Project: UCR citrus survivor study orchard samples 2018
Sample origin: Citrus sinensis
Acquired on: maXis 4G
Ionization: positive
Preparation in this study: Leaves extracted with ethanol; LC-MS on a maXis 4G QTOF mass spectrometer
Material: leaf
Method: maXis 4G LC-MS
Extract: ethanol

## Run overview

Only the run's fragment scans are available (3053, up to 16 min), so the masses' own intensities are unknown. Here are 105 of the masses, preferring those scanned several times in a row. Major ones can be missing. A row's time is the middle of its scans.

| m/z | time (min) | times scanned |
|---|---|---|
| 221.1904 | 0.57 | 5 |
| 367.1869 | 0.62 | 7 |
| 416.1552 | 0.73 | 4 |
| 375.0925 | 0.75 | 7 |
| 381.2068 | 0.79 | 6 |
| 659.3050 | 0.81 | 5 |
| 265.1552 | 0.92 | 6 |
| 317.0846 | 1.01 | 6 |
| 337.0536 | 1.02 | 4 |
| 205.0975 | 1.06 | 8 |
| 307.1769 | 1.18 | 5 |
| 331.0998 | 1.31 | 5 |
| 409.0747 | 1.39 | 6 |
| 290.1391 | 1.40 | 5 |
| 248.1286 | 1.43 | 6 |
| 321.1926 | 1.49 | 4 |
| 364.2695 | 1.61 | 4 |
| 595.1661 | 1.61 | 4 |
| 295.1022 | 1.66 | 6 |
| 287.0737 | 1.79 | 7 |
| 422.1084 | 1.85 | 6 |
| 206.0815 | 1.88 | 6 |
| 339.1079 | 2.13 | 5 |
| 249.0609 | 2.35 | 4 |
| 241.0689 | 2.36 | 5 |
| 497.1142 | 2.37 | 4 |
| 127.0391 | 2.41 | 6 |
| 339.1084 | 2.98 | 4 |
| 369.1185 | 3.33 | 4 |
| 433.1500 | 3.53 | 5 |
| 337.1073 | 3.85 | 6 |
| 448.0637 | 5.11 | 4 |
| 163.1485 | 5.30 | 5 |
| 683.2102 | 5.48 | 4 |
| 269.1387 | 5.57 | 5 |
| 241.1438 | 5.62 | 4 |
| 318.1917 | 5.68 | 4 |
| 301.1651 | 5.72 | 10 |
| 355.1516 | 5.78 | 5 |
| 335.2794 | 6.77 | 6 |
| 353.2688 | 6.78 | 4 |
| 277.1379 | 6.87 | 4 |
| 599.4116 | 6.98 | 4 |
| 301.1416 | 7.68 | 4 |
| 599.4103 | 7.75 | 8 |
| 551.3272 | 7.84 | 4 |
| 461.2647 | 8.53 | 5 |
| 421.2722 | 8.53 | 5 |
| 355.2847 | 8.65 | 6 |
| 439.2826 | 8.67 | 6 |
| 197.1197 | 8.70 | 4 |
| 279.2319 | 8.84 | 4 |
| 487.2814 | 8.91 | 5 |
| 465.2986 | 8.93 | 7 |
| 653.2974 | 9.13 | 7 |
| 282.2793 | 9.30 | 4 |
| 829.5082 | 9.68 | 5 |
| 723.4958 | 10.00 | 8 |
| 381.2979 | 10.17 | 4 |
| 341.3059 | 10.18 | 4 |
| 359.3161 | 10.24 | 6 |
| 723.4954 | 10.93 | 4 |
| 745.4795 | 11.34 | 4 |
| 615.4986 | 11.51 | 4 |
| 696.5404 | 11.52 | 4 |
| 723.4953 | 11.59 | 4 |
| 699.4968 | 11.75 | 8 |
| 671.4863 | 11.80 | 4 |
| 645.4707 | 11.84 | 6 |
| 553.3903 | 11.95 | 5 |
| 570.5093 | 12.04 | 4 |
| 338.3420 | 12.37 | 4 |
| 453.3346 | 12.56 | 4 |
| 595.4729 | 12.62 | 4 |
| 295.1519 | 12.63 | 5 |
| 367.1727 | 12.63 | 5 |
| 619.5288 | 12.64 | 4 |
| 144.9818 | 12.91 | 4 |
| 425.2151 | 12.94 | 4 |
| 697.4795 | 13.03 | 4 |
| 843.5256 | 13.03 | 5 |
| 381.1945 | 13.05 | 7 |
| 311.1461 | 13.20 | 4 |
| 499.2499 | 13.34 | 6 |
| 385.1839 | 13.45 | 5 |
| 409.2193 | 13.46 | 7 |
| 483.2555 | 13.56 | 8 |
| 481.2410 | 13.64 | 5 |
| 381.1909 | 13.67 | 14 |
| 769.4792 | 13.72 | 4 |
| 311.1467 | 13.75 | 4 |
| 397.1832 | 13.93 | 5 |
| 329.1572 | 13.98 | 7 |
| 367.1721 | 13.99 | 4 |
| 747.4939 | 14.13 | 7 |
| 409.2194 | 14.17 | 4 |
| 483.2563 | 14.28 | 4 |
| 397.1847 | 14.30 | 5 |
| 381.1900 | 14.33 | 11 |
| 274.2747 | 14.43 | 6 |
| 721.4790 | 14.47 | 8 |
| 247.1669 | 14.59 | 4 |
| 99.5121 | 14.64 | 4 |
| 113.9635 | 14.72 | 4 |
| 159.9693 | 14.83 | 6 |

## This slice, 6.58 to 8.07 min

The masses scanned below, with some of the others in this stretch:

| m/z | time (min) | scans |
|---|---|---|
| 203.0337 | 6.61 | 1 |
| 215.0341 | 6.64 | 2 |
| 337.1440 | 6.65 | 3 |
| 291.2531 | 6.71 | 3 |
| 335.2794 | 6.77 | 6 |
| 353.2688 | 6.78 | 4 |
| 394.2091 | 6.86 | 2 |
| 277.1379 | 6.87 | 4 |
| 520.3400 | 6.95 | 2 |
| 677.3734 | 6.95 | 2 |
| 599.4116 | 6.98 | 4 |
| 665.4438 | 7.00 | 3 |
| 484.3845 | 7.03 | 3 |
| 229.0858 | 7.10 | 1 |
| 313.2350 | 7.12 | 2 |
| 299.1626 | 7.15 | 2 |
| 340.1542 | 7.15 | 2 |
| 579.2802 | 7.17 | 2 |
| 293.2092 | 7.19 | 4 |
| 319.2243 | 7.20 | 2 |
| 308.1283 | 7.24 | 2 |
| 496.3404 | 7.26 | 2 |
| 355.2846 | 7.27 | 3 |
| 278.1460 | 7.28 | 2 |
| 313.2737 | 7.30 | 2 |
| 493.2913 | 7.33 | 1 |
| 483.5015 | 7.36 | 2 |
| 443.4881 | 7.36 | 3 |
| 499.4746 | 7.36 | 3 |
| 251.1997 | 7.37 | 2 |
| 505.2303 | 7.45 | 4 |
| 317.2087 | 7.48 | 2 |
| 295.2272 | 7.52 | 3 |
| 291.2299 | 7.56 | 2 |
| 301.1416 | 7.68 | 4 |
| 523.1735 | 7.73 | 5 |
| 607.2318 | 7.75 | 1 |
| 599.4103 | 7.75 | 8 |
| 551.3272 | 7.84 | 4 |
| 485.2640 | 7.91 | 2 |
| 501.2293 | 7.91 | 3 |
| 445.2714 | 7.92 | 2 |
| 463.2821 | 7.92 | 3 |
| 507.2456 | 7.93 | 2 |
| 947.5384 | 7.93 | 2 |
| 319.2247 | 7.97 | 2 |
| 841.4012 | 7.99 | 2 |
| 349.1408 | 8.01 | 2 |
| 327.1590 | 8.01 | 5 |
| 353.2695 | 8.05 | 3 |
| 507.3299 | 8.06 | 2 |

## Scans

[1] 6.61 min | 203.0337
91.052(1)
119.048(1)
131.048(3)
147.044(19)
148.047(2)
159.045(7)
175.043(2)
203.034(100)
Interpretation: The ion is C11H7O4+. (p = 0.97). Likely class: Coumarins and derivatives. This scan alone may not settle the call.
Peaks:
  203.034 = C11H7O4+ precursor
  147.044 = C9H7O2+ (loss of C2O2)
  131.048 = C9H7O+ (loss of C2O3)

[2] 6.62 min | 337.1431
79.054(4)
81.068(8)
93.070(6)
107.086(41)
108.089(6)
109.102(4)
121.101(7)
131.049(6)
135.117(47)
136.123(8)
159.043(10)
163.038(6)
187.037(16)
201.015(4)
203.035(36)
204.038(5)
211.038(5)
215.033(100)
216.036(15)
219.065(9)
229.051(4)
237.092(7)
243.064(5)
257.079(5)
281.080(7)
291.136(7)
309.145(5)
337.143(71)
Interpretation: The ion is C21H21O4+. (p = 1.00).
Peaks:
  337.143 = C21H21O4+ precursor
  291.136 = C20H19O2+ (loss of CH2O2)
  281.080 = C17H13O4+ (loss of C4H8)
  243.064 = C14H11O4+ (loss of C7H10)
  219.065 = C12H11O4+
  215.033 = C12H7O4+
  211.038 = C13H7O3+
  203.035 = C11H7O4+
  159.043 = C10H7O2+
  135.117 = C10H15+
  131.049 = C9H7O+
  121.101 = C9H13+
  109.102 = C8H13+
  107.086 = C8H11+
  93.070 = C7H9+
  79.054 = C6H7+

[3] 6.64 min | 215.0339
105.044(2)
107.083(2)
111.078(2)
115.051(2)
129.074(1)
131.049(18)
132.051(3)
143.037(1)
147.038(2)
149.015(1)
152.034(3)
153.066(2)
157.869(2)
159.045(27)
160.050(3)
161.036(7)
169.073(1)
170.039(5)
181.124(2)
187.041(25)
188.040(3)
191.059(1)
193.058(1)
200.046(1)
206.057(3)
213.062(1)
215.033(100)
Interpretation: Ion formula probably C12H7O4+. This scan alone may not settle the call.

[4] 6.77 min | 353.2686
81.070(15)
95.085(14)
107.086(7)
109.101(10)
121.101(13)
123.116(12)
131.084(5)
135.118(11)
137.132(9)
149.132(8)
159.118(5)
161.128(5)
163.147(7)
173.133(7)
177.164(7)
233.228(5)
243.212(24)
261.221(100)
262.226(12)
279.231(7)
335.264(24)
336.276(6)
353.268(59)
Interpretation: The ion is C21H37O4+. (p = 1.00). Likely class: Fatty Acyls.
Peaks:
  353.268 = C21H37O4+ precursor
  279.231 = C18H31O2+ (loss of C3H6O2)
  261.221 = C18H29O+ (loss of C3H8O3)
  177.164 = C13H21+
  173.133 = C13H17+
  163.147 = C12H19+
  159.118 = C12H15+
  149.132 = C11H17+
  137.132 = C10H17+
  135.118 = C10H15+
  123.116 = C9H15+
  121.101 = C9H13+
  109.101 = C8H13+
  107.086 = C8H11+
  95.085 = C7H11+
  81.070 = C6H9+

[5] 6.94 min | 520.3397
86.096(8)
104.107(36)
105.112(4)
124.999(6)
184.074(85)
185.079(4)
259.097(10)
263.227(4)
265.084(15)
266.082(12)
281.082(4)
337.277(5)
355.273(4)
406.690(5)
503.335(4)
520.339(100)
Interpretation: Lipid: LPC 18:2 (C26H50NO7P, [M+H]+).
Peaks:
  520.339 = C26H51NO7P+ precursor
  265.084 = C10H18O6P+
  259.097 = C15H15O4+
  184.074 = C5H15NO4P+
  124.999 = C2H6O4P+
  104.107 = C5H14NO+
  86.096 = C5H12N+

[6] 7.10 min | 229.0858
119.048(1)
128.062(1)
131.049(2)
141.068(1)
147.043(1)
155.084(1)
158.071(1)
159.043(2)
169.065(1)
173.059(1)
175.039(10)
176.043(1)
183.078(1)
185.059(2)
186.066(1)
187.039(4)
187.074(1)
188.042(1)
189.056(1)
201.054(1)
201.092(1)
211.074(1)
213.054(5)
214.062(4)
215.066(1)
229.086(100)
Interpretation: The ion is C14H13O3+. (p = 1.00). Likely class: Coumarins and derivatives.
Peaks:
  229.086 = C14H13O3+ precursor
  214.062 = C13H10O3+•
  213.054 = C13H9O3+ (loss of CH4)
  211.074 = C14H11O2+ (loss of H2O)
  201.054 = C12H9O3+ (loss of C2H4)
  187.074 = C12H11O2+ (loss of C2H2O)
  187.039 = C11H7O3+ (loss of C3H6)
  185.059 = C12H9O2+ (loss of C2H4O)
  175.039 = C10H7O3+ (loss of C4H6)
  173.059 = C11H9O2+ (loss of C3H4O)
  169.065 = C12H9O+ (loss of C2H4O2)
  159.043 = C10H7O2+ (loss of C4H6O)
  147.043 = C9H7O2+ (loss of C5H6O)
  131.049 = C9H7O+ (loss of C5H6O2)
  119.048 = C8H7O+

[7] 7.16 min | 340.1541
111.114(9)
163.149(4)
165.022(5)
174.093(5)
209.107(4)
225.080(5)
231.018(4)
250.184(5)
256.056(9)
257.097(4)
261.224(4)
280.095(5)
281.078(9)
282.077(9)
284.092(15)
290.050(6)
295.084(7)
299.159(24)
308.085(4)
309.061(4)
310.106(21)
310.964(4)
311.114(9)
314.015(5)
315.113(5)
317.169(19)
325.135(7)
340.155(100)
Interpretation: Ion formula probably C20H22NO4+.

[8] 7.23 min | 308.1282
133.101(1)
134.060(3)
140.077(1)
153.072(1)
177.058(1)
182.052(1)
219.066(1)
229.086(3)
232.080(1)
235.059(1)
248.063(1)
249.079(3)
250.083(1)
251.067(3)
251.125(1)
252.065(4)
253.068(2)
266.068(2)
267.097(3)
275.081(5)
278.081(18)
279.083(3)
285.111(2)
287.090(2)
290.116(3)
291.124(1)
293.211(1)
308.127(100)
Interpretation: Ion formula probably C19H18NO3+. (p = 0.82).
Peaks:
  308.127 = C19H18NO3+ precursor
  290.116 = C19H16NO2+ (loss of H2O)
  278.081 = C17H12NO3+ (loss of C2H6)
  252.065 = C15H10NO3+ (loss of C4H8)
  229.086 = C14H13O3+ (loss of C5H5N)
  134.060 = C8H8NO+
  133.101 = C10H13+

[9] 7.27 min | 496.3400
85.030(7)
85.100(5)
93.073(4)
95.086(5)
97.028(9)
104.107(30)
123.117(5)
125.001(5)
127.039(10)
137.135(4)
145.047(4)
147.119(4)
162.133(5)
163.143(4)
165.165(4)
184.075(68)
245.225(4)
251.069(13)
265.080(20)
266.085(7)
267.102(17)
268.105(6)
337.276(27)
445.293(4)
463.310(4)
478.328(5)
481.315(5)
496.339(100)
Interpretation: The ion is C24H51NO7P+. (p = 0.99). Likely class: Glycerophospholipids.
Peaks:
  496.339 = C24H51NO7P+ precursor
  478.328 = C24H49NO6P+ (loss of H2O)
  184.075 = C12H10NO+
  127.039 = C6H7O3+
  125.001 = C2H6O4P+
  123.117 = C9H15+
  104.107 = C5H14NO+
  97.028 = C5H5O2+
  95.086 = C7H11+

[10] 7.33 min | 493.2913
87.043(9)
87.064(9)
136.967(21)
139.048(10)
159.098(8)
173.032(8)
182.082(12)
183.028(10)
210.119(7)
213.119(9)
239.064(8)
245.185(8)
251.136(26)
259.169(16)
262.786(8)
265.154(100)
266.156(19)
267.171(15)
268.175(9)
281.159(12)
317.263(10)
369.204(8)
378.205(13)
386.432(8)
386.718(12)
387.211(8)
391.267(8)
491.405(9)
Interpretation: Ion formula probably C26H41N2O7+. (p = 0.63).
Peaks:
  387.211 = C18H31N2O7+
  378.205 = C24H28NO3+
  281.159 = C12H25O7+
  268.175 = C11H26NO6+
  265.154 = C14H21N2O3+
  259.169 = C17H23O2+
  245.185 = C12H25N2O3+
  183.028 = C8H7O5+
  87.043 = C4H7O2+

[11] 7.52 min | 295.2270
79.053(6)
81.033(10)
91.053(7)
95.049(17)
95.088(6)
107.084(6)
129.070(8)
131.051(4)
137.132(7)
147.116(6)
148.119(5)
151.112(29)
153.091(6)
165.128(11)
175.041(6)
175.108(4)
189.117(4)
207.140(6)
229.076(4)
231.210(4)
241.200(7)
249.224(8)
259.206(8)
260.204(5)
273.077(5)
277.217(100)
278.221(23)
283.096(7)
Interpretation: The ion is C18H31O3+. (p = 1.00).
Peaks:
  277.217 = C18H29O2+ (loss of H2O)
  259.206 = C18H27O+ (loss of 2 H2O)
  231.210 = C17H27+ (loss of CH2O2 + H2O)
  165.128 = C11H17O+
  153.091 = C9H13O2+
  151.112 = C10H15O+
  147.116 = C11H15+
  137.132 = C10H17+
  129.070 = C10H9+
  95.049 = C6H7O+
  81.033 = C5H5O+

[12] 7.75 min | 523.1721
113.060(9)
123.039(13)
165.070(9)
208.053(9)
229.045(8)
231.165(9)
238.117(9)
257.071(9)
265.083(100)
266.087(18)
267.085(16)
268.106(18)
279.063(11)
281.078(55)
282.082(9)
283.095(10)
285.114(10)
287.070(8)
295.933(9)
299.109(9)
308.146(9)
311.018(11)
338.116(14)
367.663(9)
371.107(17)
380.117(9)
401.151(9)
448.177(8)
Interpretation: Fragments with one fitting formula: 165.070 C13H9+, 113.060 C6H9O2+.

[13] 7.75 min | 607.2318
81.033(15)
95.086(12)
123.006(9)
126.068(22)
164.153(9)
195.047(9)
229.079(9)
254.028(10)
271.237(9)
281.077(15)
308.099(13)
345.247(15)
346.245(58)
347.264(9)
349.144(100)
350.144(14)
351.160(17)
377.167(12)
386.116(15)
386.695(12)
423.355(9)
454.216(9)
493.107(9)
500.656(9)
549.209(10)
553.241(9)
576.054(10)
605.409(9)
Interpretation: Fragments with one fitting formula: 95.086 C7H11+, 81.033 C5H5O+.

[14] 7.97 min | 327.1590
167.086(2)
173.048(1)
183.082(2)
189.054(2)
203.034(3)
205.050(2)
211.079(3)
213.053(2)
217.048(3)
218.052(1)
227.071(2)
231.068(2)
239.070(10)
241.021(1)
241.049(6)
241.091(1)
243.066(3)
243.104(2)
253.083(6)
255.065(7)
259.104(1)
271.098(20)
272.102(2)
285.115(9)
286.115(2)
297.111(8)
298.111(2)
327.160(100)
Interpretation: The ion is C20H23O4+. This scan alone may not settle the call.

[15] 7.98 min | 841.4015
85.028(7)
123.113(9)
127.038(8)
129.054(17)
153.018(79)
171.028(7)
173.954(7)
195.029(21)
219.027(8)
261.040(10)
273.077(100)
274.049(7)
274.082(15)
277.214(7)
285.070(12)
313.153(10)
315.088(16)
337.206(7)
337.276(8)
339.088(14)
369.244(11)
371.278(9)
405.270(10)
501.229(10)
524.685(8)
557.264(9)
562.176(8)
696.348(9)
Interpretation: Ion formula probably C45H61O15+. This scan alone may not settle the call.

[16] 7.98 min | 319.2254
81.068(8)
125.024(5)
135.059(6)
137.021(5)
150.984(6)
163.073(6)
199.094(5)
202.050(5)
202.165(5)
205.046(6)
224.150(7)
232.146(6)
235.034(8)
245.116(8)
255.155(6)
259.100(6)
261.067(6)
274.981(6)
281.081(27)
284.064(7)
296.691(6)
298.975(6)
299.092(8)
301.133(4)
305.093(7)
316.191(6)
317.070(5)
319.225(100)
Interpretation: Ion formula probably C20H31O3+. This scan alone may not settle the call.

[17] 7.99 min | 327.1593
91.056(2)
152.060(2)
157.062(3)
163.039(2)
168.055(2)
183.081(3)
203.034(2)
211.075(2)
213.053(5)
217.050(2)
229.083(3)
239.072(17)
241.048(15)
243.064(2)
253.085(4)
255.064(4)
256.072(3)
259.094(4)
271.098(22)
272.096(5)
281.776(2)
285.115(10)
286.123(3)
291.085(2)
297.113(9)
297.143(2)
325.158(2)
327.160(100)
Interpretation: The ion is C20H23O4+. This scan alone may not settle the call.

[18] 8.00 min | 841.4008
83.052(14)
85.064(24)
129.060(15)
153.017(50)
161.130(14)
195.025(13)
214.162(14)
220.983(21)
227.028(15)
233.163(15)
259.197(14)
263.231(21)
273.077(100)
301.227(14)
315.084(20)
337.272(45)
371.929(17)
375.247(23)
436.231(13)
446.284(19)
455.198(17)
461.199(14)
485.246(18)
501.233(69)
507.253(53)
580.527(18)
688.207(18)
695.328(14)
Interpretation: Ion formula probably C45H61O15+. This scan alone may not settle the call.

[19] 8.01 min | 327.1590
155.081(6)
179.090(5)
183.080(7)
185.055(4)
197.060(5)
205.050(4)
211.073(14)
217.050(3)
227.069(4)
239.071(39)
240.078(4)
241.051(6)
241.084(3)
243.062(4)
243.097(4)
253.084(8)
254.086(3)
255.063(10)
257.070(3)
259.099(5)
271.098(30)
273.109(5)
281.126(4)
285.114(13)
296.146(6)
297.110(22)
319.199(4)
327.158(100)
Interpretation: The ion is C20H23O4+. This scan alone may not settle the call.

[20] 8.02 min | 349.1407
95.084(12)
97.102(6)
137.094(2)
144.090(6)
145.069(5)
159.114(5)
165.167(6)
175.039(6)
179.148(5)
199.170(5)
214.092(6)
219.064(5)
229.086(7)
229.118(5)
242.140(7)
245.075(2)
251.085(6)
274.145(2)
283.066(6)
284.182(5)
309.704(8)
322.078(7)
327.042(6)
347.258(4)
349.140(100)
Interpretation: The ion is C20H22NaO4+. Another ion of the same compound would help confirm this.

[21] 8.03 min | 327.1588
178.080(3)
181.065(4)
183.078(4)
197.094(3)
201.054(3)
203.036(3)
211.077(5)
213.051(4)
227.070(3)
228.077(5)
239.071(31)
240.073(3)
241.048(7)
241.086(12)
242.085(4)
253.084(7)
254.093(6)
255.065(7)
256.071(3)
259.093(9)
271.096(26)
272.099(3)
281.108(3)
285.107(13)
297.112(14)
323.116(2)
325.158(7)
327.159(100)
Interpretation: The ion is C20H23O4+. This scan alone may not settle the call.

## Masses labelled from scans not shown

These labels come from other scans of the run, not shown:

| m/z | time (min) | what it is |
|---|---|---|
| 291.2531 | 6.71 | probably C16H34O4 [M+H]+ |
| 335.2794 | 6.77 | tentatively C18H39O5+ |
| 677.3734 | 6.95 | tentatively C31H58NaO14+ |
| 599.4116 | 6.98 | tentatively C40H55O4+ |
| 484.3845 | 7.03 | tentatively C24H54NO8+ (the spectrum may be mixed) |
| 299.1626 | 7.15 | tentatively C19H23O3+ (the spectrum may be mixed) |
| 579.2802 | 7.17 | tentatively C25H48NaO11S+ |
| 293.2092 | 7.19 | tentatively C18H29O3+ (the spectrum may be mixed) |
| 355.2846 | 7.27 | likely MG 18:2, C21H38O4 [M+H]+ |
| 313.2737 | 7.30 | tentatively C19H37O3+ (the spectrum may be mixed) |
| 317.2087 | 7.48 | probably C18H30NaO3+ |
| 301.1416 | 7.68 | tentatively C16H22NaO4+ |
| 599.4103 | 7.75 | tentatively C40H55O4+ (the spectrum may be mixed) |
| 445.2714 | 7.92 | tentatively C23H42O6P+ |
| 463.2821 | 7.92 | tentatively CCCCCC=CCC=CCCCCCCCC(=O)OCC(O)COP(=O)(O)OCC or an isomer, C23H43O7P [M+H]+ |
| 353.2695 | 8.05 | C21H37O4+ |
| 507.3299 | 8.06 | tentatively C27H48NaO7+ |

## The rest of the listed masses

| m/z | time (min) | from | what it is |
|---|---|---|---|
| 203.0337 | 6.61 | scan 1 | probably C11H7O4+ |
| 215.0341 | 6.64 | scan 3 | tentatively C12H7O4+ |
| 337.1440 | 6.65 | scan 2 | C21H21O4+ |
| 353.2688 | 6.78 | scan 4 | C21H37O4+ |
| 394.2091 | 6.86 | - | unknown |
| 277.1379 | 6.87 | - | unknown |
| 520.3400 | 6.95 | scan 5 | LPC 18:2, C26H50NO7P [M+H]+ |
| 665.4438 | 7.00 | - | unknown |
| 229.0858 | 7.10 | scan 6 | C14H13O3+ |
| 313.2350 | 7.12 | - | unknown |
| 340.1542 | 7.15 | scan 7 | tentatively C20H22NO4+ |
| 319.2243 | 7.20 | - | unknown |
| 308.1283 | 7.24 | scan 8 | tentatively C19H18NO3+ |
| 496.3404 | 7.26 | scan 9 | C24H51NO7P+ |
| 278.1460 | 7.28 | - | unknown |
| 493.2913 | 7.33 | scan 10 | tentatively C26H41N2O7+ |
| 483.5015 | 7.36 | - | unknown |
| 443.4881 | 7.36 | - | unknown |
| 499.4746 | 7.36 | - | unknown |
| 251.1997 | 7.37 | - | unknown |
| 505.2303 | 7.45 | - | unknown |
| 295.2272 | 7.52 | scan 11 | C18H31O3+ |
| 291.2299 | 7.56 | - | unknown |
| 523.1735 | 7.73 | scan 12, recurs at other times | unknown (perhaps background, or a peak's tail) |
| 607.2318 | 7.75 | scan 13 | unknown |
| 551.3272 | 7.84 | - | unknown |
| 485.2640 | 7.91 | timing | probably [M+Na]+ of the molecule that gives 463.2821 (tentatively CCCCCC=CCC=CCCCCCCCC(=O)OCC(O)COP(=O)(O)OCC or an isomer) |
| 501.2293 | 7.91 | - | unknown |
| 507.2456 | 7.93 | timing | probably [M+2Na-H]+ of the molecule that gives 463.2821 (tentatively CCCCCC=CCC=CCCCCCCCC(=O)OCC(O)COP(=O)(O)OCC or an isomer) |
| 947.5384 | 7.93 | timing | probably [2M+Na]+ of the molecule that gives 463.2821 (tentatively CCCCCC=CCC=CCCCCCCCC(=O)OCC(O)COP(=O)(O)OCC or an isomer) |
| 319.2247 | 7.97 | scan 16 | tentatively C20H31O3+ |
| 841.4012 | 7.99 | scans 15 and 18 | tentatively C45H61O15+ |
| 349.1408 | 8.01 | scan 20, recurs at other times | probably C20H22NaO4+ (perhaps background, or a peak's tail) |
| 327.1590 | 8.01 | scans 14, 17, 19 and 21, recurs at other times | probably C20H23O4+ (perhaps background, or a peak's tail) |

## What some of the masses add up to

- At 7.92 min, 4 masses probably come from one molecule, tentatively CCCCCC=CCC=CCCCCCCCC(=O)OCC(O)COP(=O)(O)OCC or an isomer (C23H43O7P): 463.2821 [M+H]+, 485.2640 [M+Na]+, 507.2456 [M+2Na-H]+ and 947.5384 [2M+Na]+.